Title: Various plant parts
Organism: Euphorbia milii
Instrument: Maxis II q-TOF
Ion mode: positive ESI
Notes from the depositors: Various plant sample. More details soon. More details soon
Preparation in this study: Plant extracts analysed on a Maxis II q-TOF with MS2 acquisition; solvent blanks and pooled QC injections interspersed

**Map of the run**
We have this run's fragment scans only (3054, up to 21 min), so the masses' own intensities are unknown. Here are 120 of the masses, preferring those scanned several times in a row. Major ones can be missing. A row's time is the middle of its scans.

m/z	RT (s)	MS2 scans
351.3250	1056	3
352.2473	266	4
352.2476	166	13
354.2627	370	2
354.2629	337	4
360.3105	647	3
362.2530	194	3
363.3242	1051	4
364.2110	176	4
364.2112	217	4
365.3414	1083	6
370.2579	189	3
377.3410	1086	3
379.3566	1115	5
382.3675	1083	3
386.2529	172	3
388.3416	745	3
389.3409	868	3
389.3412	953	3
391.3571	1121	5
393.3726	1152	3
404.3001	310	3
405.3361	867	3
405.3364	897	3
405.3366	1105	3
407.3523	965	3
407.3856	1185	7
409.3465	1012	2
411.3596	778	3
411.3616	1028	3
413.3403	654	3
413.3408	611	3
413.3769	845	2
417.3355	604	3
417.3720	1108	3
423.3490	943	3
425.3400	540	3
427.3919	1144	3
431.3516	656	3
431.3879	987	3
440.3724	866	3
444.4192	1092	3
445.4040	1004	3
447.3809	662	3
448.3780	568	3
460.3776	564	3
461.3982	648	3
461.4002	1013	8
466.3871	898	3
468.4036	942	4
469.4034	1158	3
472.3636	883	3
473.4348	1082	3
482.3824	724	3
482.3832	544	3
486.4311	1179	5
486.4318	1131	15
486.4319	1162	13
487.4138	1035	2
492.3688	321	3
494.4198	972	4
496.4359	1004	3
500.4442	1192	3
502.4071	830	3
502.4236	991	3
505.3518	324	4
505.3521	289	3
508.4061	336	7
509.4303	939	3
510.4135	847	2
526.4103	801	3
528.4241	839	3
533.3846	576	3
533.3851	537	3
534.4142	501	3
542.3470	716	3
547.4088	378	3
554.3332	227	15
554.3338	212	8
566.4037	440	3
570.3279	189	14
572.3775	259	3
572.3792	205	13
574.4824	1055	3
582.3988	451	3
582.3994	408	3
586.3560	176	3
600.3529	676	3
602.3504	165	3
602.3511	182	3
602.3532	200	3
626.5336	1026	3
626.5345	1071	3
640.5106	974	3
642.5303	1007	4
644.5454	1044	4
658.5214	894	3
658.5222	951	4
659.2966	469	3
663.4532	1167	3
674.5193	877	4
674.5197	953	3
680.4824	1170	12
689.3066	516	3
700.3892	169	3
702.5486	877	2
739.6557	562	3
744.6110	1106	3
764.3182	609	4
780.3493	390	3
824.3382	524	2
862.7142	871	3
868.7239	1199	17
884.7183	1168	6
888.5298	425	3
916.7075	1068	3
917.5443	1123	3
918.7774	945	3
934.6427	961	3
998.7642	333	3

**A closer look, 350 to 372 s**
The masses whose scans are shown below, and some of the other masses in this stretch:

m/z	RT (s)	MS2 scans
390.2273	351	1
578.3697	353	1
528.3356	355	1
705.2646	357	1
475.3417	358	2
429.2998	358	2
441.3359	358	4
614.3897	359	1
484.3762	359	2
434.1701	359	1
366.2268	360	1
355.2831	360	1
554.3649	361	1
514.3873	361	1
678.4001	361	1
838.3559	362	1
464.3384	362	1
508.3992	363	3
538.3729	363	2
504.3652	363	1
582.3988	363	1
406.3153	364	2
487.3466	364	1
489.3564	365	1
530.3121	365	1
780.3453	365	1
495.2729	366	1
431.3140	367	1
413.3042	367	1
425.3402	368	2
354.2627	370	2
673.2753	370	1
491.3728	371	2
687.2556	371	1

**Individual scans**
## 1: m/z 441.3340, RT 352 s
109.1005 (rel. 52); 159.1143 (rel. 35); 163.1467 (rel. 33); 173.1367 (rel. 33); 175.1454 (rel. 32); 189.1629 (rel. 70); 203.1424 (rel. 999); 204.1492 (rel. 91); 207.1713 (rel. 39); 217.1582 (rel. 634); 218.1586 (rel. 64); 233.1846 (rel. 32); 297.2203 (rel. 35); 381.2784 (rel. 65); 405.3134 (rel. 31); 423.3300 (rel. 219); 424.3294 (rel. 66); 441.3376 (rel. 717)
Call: Ion C29H45O3+, likely [M+H]+ of C29H44O3; structure open.
Possible structures for C29H44O3 [M+H]+ (probability): CC1(C)CCC2=C(C1)C1=CCC3C4(C)CCC(O)C(C)(CO)C4CCC3(C)C1(C)CC2=O (in silico) (0.11); CC1(C)CCC2=C(C1)C1(C)CCC3C(C)(CCC4C(C)(C)C(O)C(O)CC34C)C1=CC2=O (0.04); none of these (0.85)

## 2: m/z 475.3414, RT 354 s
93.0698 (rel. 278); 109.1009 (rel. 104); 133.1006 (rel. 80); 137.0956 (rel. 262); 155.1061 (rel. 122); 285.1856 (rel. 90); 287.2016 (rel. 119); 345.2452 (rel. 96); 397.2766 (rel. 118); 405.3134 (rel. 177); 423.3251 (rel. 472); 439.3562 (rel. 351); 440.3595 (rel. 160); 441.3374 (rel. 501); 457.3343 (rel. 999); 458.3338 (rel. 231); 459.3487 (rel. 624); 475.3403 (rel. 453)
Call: Fragments: 457.3343 C29H45O4+, 397.2766 C26H37O3+, 287.2016 C19H27O2+, 155.1061 C9H15O2+, 137.0956 C9H13O+, 93.0698 C7H9+. Level 4: C29H47O5+.

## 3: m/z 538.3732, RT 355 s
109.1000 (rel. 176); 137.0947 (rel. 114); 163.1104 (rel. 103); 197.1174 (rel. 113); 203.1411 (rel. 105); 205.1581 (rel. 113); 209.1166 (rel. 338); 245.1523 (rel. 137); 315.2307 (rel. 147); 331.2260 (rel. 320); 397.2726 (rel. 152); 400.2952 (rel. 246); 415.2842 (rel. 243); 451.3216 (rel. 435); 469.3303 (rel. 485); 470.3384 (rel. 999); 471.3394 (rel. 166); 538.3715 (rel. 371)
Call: Best ion formula, uncertain: C30H52NO7+. This ion alone may not settle the call.

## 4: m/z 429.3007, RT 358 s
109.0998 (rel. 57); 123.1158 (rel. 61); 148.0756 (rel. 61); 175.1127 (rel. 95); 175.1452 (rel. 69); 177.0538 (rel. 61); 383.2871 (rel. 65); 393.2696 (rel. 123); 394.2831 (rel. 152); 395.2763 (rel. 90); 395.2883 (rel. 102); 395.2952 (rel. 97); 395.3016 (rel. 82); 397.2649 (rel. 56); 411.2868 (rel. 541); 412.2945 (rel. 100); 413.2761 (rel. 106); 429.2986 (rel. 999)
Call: Losses from the precursor: H2O to 411.2868. Ion formula C27H41O4+; adduct and structure open. A better scan would help confirm this.

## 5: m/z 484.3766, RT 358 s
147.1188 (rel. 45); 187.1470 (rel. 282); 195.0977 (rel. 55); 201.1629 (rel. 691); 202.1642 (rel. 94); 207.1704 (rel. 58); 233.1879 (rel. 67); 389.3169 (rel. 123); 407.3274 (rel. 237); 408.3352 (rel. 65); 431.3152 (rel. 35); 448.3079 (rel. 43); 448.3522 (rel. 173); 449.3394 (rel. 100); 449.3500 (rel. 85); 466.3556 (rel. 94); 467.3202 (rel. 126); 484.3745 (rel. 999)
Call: Peaks explained: 407.3274 C29H43O+, 201.1629 C15H21+, 187.1470 C14H19+. Ion formula C31H50NO3+; adduct and structure open.

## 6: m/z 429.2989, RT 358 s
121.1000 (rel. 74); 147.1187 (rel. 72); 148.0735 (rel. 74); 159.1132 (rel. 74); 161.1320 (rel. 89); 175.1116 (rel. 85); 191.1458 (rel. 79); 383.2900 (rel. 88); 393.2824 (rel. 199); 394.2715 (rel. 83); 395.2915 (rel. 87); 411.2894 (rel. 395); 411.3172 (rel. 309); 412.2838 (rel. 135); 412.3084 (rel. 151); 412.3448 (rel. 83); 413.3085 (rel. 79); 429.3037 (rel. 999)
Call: Losses from the precursor: H2O to 411.2894, CH2O2 to 383.2900. Assigned product ions: 411.2894 C27H39O3+, 393.2824 C27H37O2+, 383.2900 C26H39O2+, 175.1116 C12H15O+. Best ion formula, uncertain: C27H41O4+.

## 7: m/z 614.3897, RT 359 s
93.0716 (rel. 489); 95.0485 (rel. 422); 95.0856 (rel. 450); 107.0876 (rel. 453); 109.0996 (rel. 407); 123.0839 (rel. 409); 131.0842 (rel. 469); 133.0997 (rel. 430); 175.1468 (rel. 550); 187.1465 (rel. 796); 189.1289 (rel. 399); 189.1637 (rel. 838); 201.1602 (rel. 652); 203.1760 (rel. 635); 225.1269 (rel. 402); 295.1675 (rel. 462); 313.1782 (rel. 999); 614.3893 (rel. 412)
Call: Best ion formula, uncertain: C32H56NO10+.

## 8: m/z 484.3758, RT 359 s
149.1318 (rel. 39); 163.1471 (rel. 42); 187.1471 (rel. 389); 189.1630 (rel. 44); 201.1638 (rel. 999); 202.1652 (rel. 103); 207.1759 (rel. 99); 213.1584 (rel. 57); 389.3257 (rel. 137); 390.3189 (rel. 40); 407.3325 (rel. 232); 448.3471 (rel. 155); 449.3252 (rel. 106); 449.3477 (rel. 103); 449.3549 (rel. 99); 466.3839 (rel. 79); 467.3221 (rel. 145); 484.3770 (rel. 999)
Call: Best ion formula, uncertain: C31H50NO3+. This ion alone may not settle the call.

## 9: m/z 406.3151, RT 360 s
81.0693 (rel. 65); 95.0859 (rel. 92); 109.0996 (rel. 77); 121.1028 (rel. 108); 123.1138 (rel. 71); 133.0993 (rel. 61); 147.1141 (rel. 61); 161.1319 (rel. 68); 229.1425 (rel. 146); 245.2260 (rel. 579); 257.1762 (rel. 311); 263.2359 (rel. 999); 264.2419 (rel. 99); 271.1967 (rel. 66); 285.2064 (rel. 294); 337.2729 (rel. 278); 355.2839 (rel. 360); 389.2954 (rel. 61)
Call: Ion C21H44NO6+, likely [M+NH4]+ of C21H40O6; structure open.

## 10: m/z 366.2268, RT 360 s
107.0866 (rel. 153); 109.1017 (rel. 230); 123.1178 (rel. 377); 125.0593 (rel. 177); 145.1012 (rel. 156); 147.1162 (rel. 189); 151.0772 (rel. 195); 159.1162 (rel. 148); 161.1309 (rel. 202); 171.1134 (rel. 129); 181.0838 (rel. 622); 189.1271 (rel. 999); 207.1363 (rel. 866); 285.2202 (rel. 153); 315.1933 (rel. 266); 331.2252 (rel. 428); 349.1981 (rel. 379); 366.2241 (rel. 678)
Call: Losses from the precursor: NH3 to 349.1981. Peaks explained: 349.1981 C20H29O5+, 207.1363 C13H19O2+, 189.1271 C13H17O+, 181.0838 C10H13O3+, 123.1178 C9H15+, 109.1017 C8H13+. Best ion formula, uncertain: C20H32NO5+.

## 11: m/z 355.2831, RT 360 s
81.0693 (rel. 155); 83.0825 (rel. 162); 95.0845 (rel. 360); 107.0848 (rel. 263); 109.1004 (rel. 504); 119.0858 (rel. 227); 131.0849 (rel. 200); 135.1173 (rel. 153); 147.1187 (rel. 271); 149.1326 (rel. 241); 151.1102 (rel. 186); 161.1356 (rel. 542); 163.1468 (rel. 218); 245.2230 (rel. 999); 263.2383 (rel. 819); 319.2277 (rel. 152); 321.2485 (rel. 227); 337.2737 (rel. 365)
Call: Peaks explained: 263.2383 C18H31O+, 245.2230 C18H29+. Ion formula C21H39O4+; adduct and structure open.

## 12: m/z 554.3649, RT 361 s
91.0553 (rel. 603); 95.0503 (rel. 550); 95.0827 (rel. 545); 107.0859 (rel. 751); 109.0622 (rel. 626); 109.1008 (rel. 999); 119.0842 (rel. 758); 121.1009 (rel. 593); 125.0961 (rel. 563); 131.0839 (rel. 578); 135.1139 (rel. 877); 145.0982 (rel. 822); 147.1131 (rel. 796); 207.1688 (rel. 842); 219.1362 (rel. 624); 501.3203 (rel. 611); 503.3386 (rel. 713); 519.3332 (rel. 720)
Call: Best ion formula, uncertain: C30H52NO8+. A better scan would help confirm this.

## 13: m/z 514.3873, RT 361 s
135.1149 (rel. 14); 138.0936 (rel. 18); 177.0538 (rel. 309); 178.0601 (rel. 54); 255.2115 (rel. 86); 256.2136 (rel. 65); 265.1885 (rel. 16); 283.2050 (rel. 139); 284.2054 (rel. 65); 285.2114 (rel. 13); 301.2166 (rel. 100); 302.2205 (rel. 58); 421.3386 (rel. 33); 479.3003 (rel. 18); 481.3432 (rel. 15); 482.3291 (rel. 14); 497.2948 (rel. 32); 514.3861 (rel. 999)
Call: Best ion formula, uncertain: C32H52NO4+. This ion alone may not settle the call.

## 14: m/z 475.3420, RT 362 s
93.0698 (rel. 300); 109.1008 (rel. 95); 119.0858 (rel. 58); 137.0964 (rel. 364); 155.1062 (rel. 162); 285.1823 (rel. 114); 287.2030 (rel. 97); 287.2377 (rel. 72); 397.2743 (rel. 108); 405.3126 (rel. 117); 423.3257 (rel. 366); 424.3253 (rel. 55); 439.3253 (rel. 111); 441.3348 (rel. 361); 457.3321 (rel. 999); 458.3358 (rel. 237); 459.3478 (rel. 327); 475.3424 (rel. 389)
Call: Peaks explained: 457.3321 C29H45O4+, 397.2743 C26H37O3+, 285.1823 C19H25O2+, 155.1062 C9H15O2+, 137.0964 C9H13O+, 93.0698 C7H9+. Level 4: C29H47O5+.

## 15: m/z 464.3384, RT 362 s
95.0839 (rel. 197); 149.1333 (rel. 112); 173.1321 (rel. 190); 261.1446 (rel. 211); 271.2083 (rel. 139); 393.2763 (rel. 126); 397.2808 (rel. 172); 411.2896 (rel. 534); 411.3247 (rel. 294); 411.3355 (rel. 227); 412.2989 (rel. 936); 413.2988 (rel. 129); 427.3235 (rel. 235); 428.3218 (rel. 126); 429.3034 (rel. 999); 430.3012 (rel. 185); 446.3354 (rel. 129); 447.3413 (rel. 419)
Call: Losses from the precursor: H2O + NH3 to 429.3034. Best ion formula, uncertain: C27H46NO5+.

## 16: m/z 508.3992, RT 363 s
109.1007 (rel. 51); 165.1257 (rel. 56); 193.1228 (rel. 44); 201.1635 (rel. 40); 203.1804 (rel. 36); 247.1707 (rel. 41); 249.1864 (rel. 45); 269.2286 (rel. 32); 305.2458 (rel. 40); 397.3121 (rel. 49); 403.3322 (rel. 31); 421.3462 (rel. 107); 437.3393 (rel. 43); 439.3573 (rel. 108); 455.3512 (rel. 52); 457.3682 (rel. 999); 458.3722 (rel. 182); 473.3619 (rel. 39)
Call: Peaks explained: 455.3512 C30H47O3+, 397.3121 C27H41O2+, 249.1864 C16H25O2+, 193.1228 C12H17O2+, 165.1257 C11H17O+, 109.1007 C8H13+. Ion C30H54NO5+, likely [M+NH4]+ of C30H50O5; structure open.

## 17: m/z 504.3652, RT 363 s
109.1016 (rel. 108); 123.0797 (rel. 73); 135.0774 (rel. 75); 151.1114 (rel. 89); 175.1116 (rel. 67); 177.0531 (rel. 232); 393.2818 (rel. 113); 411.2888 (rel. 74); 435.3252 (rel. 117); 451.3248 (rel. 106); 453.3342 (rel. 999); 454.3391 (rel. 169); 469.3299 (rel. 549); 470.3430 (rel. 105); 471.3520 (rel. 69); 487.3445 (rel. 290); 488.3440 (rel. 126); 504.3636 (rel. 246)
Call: Losses from the precursor: H2O + NH3 to 469.3299. Ion C30H50NO5+, likely [M+NH4]+ of C30H46O5; structure open. A better scan would help confirm this.

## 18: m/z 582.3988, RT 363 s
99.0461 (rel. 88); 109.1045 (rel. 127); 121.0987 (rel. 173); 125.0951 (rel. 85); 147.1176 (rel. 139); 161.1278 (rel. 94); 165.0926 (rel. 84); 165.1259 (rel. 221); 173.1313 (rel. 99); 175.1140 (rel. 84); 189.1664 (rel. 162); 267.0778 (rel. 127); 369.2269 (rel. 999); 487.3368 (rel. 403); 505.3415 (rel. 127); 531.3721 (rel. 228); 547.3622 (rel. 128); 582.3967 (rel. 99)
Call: Losses from the precursor: H2O + NH3 to 547.3622.

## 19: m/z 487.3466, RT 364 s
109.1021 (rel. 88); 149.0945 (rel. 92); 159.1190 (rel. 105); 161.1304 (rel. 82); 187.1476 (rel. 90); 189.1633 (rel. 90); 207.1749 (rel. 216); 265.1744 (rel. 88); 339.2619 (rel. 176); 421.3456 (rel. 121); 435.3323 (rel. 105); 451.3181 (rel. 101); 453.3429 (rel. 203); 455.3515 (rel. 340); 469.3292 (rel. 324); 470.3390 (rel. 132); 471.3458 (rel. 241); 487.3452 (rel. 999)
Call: Best ion formula, uncertain: C30H47O5+. A better scan would help confirm this.

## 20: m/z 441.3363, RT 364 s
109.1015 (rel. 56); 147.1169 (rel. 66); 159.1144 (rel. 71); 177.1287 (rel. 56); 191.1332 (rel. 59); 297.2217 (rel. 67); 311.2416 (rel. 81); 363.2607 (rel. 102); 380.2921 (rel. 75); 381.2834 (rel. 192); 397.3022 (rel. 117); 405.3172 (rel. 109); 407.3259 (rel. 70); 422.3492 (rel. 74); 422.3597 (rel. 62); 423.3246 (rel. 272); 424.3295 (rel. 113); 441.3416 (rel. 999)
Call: Losses from the precursor: H2O to 423.3246, 2 H2O to 405.3172. Small ions: 109.1015 C8H13+. Candidate ion formulas, none certain: C24H45N2O5+, score 0.09.

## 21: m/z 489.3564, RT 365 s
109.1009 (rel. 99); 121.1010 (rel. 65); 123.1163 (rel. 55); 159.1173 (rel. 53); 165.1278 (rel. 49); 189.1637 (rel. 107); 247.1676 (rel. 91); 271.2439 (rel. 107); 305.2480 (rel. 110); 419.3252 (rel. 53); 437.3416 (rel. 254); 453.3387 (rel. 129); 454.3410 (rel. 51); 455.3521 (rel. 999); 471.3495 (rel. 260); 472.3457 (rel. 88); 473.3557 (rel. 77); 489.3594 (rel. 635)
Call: Losses from the precursor: 2 H2O to 453.3387. Fragments: 471.3495 C30H47O4+, 453.3387 C30H45O3+, 305.2480 C20H33O2+, 189.1637 C14H21+. Ion formula C30H49O5+; adduct and structure open.

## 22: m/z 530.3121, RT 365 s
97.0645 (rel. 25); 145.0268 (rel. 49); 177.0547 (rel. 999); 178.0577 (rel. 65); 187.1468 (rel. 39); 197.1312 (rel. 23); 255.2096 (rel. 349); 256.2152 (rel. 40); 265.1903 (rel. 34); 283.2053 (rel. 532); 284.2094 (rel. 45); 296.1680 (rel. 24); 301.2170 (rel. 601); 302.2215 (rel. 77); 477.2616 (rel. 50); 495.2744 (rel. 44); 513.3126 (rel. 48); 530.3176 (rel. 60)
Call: Best ion formula, uncertain: C30H44NO7+.

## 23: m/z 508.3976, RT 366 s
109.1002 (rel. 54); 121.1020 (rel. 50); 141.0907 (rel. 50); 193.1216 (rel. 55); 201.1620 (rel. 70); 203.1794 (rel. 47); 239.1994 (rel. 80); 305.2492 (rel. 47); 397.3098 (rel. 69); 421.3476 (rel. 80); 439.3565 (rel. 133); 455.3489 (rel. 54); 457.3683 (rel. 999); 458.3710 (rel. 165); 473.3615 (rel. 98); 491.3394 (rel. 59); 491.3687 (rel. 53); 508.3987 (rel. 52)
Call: Assigned ions: 473.3615 C30H49O4+, 455.3489 C30H47O3+, 397.3098 C27H41O2+, 239.1994 C15H27O2+, 201.1620 C15H21+, 193.1216 C12H17O2+. Ion C30H54NO5+, likely [M+NH4]+ of C30H50O5; structure open.

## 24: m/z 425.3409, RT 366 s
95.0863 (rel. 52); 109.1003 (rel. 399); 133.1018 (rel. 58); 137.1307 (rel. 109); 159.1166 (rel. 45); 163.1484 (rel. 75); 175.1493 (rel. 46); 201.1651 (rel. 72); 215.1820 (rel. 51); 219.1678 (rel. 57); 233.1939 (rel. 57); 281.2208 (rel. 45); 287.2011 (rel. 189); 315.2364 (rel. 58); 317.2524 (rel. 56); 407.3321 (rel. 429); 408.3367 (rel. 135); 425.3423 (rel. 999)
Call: Assigned ions: 407.3321 C29H43O+, 287.2011 C19H27O2+, 137.1307 C10H17+, 109.1003 C8H13+. Ion formula C29H45O2+; adduct and structure open.
Possible structures for C29H44O2 [M+H]+ (probability): C=C(C)C(C=CC(C)C1CCC2C3CC(=O)C4CC(=O)CCC4(C)C3CCC12C)CC (0.15); none of these (0.85)

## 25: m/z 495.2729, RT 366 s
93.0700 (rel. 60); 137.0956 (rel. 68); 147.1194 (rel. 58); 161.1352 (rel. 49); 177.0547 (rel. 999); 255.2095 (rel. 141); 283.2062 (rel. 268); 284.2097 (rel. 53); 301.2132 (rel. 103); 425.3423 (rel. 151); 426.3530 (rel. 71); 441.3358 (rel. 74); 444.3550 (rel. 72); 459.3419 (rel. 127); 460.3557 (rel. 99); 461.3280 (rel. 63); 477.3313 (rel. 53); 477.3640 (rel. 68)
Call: Best ion formula, uncertain: C30H39O6+.

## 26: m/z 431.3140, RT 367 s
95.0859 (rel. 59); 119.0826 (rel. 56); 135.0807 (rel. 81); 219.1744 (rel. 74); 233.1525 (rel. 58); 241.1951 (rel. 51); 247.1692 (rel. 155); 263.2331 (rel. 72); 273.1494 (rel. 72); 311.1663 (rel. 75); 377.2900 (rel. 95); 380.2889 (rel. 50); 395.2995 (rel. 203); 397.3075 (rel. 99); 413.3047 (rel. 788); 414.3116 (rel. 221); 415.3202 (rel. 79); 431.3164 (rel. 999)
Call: Losses from the precursor: H2O to 413.3047. Fragments: 413.3047 C27H41O3+, 247.1692 C16H23O2+, 135.0807 C9H11O+. Best ion formula, uncertain: C27H43O4+.

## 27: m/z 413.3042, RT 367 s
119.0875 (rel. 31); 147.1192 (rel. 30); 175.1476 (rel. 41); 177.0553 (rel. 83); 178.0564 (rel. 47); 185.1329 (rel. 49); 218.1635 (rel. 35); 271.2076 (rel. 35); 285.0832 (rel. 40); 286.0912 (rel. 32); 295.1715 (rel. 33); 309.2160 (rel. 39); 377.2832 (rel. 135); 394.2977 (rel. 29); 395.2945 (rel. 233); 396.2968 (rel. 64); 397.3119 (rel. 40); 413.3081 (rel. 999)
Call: Ion formula C27H41O3+; adduct and structure open.
Possible structures for C27H40O3 [M+H]+ (probability): Calcipotriol, C=C1C(=CC=C2CCCC3(C)C2CCC3C(C)C=CC(O)C2CC2)CC(O)CC1O (0.23); none of these (0.77)

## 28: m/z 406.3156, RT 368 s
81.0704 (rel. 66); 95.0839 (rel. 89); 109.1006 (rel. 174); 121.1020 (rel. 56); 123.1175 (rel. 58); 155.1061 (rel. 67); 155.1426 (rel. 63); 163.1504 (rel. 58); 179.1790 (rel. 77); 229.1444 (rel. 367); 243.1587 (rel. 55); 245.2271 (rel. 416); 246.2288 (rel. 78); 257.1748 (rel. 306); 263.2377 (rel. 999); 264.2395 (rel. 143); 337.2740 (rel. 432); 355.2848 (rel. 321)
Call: Fragment formulas: 263.2377 C18H31O+, 245.2271 C18H29+, 179.1790 C13H23+, 155.1061 C9H15O2+, 109.1006 C8H13+, 95.0839 C7H11+. Ion C21H44NO6+, likely [M+NH4]+ of C21H40O6; structure open.

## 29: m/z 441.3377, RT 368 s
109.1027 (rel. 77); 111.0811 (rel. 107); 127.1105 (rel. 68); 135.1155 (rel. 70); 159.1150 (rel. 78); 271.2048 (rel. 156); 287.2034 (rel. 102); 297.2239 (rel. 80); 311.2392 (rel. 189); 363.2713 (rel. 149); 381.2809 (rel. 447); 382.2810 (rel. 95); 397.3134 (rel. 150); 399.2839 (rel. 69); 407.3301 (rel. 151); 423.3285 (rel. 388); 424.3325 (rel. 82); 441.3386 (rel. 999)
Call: Losses from the precursor: H2O to 423.3285. Best ion formula, uncertain: C29H45O3+.

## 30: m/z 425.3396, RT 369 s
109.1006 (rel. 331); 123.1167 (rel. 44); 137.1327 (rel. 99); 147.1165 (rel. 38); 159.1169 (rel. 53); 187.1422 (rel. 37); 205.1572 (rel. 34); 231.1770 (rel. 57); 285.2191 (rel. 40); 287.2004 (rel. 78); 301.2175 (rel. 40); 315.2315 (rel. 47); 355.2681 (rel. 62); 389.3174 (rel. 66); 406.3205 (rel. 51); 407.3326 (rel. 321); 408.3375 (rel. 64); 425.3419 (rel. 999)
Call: Assigned ions: 407.3326 C29H43O+, 137.1327 C10H17+, 109.1006 C8H13+. Best ion formula, uncertain: C29H45O2+.

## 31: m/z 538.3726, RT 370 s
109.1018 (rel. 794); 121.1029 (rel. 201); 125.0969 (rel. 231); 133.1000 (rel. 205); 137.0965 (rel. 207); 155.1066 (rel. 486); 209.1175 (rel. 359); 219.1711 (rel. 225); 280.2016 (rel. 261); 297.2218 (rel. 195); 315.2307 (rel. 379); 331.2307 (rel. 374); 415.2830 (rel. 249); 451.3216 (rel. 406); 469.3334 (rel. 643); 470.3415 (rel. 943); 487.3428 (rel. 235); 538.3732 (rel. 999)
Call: Best ion formula, uncertain: C30H52NO7+. This ion alone may not settle the call.

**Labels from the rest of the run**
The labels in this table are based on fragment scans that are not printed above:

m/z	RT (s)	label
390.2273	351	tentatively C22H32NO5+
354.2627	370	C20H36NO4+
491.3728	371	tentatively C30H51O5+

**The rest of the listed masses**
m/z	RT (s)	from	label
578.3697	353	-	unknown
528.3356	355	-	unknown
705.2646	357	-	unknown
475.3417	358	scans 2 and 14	C29H47O5+
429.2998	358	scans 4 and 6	probably C27H41O4+
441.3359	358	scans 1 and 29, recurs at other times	probably C29H44O3 [M+H]+ (perhaps background, or a peak's tail)
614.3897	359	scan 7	tentatively C32H56NO10+
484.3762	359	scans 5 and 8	C31H50NO3+
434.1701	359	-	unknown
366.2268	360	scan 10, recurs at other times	tentatively C20H32NO5+ (perhaps background, or a peak's tail)
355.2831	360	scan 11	C21H39O4+
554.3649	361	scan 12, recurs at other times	tentatively C30H52NO8+ (perhaps background, or a peak's tail)
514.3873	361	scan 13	tentatively C32H52NO4+
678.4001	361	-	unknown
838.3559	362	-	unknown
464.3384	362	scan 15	tentatively C27H46NO5+
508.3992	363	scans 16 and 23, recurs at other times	probably C30H50O5 [M+NH4]+ (perhaps background, or a peak's tail)
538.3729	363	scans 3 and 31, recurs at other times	tentatively C30H52NO7+ (perhaps background, or a peak's tail)
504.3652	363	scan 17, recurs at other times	probably C30H46O5 [M+NH4]+ (perhaps background, or a peak's tail)
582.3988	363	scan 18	unknown
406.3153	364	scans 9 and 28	probably C21H40O6 [M+NH4]+
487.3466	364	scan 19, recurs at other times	tentatively C30H47O5+ (perhaps background, or a peak's tail)
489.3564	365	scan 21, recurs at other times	probably C30H49O5+ (perhaps background, or a peak's tail)
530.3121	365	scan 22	tentatively C30H44NO7+
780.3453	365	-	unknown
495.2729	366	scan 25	tentatively C30H39O6+
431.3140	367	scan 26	tentatively C27H43O4+
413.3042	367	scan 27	C27H41O3+
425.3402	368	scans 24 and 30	C29H45O2+
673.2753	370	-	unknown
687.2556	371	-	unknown